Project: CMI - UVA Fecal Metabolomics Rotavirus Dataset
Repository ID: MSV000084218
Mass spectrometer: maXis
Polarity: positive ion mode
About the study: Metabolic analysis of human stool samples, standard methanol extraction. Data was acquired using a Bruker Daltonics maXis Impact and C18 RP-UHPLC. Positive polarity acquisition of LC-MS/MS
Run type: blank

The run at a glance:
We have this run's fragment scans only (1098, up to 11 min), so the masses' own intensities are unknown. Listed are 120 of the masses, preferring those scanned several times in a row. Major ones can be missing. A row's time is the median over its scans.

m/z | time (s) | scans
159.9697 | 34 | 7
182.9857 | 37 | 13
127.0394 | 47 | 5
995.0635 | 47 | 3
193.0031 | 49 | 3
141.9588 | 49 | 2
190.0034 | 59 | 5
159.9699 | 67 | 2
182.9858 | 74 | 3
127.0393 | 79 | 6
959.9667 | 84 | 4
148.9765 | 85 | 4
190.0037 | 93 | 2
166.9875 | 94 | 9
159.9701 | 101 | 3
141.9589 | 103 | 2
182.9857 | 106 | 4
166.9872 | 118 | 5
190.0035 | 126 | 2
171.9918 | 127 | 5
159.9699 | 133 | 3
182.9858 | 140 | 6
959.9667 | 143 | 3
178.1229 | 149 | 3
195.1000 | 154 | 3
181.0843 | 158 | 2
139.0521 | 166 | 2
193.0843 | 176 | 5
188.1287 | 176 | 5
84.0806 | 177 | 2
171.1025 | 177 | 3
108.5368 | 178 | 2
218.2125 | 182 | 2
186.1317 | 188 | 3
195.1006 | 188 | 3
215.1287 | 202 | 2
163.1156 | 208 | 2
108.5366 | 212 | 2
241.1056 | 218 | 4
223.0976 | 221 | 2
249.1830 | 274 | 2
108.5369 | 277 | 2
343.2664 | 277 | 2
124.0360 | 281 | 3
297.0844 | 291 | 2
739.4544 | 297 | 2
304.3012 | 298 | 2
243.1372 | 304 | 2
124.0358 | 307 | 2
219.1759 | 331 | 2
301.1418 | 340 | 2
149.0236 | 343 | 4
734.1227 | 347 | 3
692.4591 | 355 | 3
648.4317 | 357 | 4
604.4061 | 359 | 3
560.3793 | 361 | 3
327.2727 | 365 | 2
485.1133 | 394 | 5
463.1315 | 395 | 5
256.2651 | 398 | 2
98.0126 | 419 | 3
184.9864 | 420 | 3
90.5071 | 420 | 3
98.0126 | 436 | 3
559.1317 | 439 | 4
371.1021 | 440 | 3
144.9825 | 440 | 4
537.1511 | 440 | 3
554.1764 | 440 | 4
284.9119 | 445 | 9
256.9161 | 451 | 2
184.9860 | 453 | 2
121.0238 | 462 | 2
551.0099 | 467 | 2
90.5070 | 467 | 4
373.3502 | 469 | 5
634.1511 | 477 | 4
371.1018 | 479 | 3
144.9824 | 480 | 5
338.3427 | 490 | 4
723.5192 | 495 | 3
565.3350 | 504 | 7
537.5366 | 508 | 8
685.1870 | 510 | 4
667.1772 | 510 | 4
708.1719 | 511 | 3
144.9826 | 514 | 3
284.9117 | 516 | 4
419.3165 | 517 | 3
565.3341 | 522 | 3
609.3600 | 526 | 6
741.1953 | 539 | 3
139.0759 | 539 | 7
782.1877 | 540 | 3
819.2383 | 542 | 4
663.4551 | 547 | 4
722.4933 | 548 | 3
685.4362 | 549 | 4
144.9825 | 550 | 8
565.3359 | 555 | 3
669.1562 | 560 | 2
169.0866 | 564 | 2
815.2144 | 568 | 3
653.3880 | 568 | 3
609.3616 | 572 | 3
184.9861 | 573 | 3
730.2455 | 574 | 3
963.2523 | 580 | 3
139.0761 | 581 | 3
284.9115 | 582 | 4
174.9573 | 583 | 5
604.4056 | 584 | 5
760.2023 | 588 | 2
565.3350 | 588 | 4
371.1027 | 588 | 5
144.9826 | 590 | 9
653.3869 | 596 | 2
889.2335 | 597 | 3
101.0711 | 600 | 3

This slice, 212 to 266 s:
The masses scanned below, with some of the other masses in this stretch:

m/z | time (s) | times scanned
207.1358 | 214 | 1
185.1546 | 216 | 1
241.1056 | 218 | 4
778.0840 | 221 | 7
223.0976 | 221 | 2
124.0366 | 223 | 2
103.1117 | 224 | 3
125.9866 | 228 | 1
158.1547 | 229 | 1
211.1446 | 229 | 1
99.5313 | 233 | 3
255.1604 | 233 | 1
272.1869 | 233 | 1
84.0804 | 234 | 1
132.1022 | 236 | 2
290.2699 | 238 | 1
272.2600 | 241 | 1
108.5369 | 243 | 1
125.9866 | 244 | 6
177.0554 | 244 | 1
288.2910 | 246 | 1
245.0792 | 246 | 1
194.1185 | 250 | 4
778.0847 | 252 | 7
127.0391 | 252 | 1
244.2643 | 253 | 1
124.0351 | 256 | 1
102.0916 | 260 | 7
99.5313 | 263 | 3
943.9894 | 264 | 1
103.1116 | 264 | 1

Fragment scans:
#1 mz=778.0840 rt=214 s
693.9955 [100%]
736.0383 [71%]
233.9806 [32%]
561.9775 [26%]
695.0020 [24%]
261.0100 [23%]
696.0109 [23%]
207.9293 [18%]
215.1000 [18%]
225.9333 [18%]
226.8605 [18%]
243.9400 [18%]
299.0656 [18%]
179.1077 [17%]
Neutral losses: C3H6 to 736.0383.

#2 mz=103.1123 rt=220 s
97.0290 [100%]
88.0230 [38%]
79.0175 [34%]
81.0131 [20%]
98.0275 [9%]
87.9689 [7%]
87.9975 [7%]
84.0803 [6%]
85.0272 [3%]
Ion formula C6H15O+; adduct and structure open. This scan alone may not settle the call. Some main peaks are unassigned, so the spectrum may be mixed.

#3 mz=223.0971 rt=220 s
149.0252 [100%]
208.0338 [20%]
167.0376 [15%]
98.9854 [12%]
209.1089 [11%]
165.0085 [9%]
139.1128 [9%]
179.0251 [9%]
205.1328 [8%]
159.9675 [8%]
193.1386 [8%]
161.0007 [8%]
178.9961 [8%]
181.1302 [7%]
C12H15O4+; most likely C12H14O4 as [M+H]+. No structure assigned. Some main peaks are unassigned, so the spectrum may be mixed.

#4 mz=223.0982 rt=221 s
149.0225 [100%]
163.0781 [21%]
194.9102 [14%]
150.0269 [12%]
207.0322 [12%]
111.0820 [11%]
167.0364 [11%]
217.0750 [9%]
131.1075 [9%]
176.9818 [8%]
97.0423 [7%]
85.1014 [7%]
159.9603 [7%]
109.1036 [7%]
Tentative composition C12H15O4+. This scan alone may not settle the call.

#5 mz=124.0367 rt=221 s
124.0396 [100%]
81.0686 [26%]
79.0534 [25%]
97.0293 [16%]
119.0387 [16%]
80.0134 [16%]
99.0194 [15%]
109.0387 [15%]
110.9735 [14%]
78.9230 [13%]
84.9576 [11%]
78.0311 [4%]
Neutral losses: CH2O2 to 78.0311. Fragments with one fitting formula: 80.0134 C4H2NO+.

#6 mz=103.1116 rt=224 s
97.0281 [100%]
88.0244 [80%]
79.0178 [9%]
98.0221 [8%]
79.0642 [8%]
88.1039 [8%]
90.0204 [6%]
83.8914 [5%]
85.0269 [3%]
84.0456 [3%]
Ion formula C6H15O+; adduct and structure open. This scan alone may not settle the call. Some main peaks are unassigned, so the spectrum may be mixed.

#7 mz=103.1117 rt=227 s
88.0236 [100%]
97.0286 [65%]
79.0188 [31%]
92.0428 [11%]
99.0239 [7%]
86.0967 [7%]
C6H15O+; most likely C6H14O as [M+H]+. No structure assigned. Some main peaks are unassigned, so the spectrum may be mixed.

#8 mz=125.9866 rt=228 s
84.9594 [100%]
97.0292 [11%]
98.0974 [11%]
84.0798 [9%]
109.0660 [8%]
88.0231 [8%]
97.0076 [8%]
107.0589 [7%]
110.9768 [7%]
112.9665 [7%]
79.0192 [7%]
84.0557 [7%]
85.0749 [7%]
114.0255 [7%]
Likely inorganic or metal-containing ion. This scan alone may not settle the call. (p = 0.67)

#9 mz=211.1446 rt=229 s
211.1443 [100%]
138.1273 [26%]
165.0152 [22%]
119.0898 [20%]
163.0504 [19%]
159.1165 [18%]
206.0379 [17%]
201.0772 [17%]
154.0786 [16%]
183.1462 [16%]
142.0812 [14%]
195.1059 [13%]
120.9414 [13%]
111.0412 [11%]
C11H19N2O2+; most likely C11H18N2O2 as [M+H]+. No structure assigned. Some main peaks are unassigned, so the spectrum may be mixed.

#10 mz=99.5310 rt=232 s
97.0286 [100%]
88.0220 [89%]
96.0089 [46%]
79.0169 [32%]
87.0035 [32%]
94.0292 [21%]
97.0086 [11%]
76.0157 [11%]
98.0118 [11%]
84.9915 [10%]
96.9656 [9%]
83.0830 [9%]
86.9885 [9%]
No confident match or formula.

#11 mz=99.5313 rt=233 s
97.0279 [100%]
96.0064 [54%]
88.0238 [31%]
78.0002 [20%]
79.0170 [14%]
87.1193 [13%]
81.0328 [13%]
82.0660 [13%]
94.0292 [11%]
Unknown.

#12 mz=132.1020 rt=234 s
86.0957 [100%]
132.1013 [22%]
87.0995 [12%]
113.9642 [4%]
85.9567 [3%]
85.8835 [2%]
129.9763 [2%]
C6H14NO2+; most likely C6H13NO2 as [M+H]+. No structure assigned. (p = 0.88). Likely class: Carboxylic acids and derivatives. This scan alone may not settle the call.
Chance of each structure for C6H13NO2 [M+H]+:
2-(propylamino)propanoic acid, CCCNC(C)C(=O)O, p=8%
Leucine, CC(C)CC(N)C(=O)O, p=7%
none of these, p=85%
Annotated peaks:
m/z 132.1013 C6H14NO2+ precursor
m/z 86.0957 C5H12N+ (loss of CH2O2)

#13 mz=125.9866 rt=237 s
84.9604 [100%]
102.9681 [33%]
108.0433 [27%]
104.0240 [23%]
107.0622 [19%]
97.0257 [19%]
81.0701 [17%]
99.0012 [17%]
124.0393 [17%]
Likely inorganic or metal-containing ion. This scan alone may not settle the call. (p = 0.66)

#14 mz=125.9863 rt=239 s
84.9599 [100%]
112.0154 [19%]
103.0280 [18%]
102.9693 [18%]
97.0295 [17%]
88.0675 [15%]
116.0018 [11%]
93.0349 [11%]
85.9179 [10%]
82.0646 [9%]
Likely inorganic or metal-containing ion. This scan alone may not settle the call. (p = 0.66)

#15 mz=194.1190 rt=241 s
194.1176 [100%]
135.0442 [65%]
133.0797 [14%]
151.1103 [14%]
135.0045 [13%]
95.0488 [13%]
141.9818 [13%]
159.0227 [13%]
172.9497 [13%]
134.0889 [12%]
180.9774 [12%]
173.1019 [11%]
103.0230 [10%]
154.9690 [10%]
Tentative composition C11H16NO2+. This scan alone may not settle the call.

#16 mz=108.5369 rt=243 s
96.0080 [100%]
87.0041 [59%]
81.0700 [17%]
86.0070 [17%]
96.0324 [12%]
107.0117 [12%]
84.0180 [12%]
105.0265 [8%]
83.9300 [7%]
Not annotated.

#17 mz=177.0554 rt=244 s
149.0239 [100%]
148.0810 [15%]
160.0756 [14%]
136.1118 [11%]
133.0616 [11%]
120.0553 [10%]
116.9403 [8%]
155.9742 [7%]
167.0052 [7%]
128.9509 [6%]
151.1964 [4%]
Tentative composition C10H9O3+. (p = 0.64).
Chance of each structure:
Monoethyl phthalate, CCOC(=O)c1ccccc1C(=O)O as [M+H-H2O]+, p=16%
1a-methyl-7aH-oxireno[2,3-b]chromen-7-one, CC12Oc3ccccc3C(=O)C1O2 as [M+H]+, p=5%
4-(1,3-dioxol-2-yl)benzaldehyde, O=Cc1ccc(C2OC=CO2)cc1 as [M+H]+, p=3%
none of these, p=76%
Annotated peaks:
m/z 149.0239 C8H5O3+ (loss of C2H4)

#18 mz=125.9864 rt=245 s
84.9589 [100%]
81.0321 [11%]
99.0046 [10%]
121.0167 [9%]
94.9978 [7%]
Likely inorganic or metal-containing ion. This scan alone may not settle the call. (p = 0.71)

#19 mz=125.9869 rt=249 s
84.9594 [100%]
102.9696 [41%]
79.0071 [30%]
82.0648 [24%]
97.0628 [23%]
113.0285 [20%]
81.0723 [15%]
Likely inorganic or metal-containing ion. This scan alone may not settle the call. (p = 0.75)

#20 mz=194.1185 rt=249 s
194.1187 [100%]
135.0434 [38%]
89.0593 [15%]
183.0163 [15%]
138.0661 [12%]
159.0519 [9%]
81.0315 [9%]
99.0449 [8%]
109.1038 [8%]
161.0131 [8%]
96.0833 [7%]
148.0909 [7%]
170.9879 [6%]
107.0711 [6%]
Tentative composition C11H16NO2+.

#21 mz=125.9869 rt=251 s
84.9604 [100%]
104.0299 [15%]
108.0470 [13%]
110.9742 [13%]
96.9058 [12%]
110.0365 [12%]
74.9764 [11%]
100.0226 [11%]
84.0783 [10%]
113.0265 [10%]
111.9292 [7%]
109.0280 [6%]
Likely inorganic or metal-containing ion. This scan alone may not settle the call. (p = 0.76)

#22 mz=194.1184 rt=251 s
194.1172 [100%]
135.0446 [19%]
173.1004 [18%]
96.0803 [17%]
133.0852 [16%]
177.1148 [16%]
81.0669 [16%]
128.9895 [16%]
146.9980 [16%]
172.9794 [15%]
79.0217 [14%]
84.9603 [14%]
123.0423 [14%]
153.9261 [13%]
Ion formula C11H16NO2+; adduct and structure open.

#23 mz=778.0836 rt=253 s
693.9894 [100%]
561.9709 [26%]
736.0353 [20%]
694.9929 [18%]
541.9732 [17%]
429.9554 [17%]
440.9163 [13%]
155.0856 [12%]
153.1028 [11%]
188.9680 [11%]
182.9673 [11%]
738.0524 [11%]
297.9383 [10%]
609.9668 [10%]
Neutral losses: C3H6 to 736.0353. Fragments with one fitting formula: 155.0856 C12H11+, 153.1028 C8H13N2O+.

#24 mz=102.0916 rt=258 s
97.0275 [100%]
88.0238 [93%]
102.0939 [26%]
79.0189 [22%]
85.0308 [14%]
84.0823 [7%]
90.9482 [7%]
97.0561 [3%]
Tentative composition C5H12NO+. This spectrum alone may not be enough to confirm it. Some main peaks are unassigned, so the spectrum may be mixed.

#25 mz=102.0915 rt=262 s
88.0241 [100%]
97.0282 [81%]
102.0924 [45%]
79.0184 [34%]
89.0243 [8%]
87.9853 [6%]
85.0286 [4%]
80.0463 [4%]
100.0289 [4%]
No annotation.

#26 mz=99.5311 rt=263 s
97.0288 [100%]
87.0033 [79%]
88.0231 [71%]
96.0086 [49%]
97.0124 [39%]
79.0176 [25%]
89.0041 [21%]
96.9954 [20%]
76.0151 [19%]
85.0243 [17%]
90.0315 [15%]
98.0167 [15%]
No annotation.

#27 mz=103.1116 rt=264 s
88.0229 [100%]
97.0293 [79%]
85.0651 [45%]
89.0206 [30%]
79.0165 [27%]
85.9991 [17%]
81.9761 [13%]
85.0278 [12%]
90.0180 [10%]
Tentative composition C6H15O+. This spectrum alone may not be enough to confirm it. Some main peaks are unassigned, so the spectrum may be mixed.

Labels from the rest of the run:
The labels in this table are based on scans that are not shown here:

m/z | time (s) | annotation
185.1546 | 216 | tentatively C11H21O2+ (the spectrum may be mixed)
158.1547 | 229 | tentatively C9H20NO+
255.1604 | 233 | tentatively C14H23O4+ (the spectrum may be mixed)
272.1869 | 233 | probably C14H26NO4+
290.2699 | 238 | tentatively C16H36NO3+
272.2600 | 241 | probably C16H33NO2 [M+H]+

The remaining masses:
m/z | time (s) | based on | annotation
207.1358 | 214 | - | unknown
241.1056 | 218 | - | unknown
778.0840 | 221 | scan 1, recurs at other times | unknown (perhaps background, or a peak's tail)
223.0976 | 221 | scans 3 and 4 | probably C12H14O4 [M+H]+ (the spectrum may be mixed)
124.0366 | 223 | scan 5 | unknown
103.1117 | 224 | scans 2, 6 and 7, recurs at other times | probably C6H14O [M+H]+ (the spectrum may be mixed) (perhaps background, or a peak's tail)
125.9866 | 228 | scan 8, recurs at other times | probably an inorganic or metal-containing ion (perhaps background, or a peak's tail)
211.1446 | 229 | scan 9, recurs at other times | probably C11H18N2O2 [M+H]+ (the spectrum may be mixed) (perhaps background, or a peak's tail)
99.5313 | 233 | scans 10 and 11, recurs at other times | unknown (perhaps background, or a peak's tail)
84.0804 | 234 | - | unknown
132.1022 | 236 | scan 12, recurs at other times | probably C6H13NO2 [M+H]+ (perhaps background, or a peak's tail)
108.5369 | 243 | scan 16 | unknown
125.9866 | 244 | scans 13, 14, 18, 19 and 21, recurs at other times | probably an inorganic or metal-containing ion (perhaps background, or a peak's tail)
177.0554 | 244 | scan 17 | tentatively C10H9O3+
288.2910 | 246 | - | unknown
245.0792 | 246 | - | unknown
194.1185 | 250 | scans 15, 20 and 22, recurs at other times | tentatively C11H16NO2+ (perhaps background, or a peak's tail)
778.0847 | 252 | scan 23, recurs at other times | unknown (perhaps background, or a peak's tail)
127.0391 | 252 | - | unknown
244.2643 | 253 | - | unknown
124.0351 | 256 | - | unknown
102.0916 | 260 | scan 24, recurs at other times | tentatively C5H12NO+ (the spectrum may be mixed) (perhaps background, or a peak's tail)
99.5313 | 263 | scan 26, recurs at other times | unknown (perhaps background, or a peak's tail)
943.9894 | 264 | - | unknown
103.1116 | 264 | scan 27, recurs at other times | tentatively C6H15O+ (the spectrum may be mixed) (perhaps background, or a peak's tail)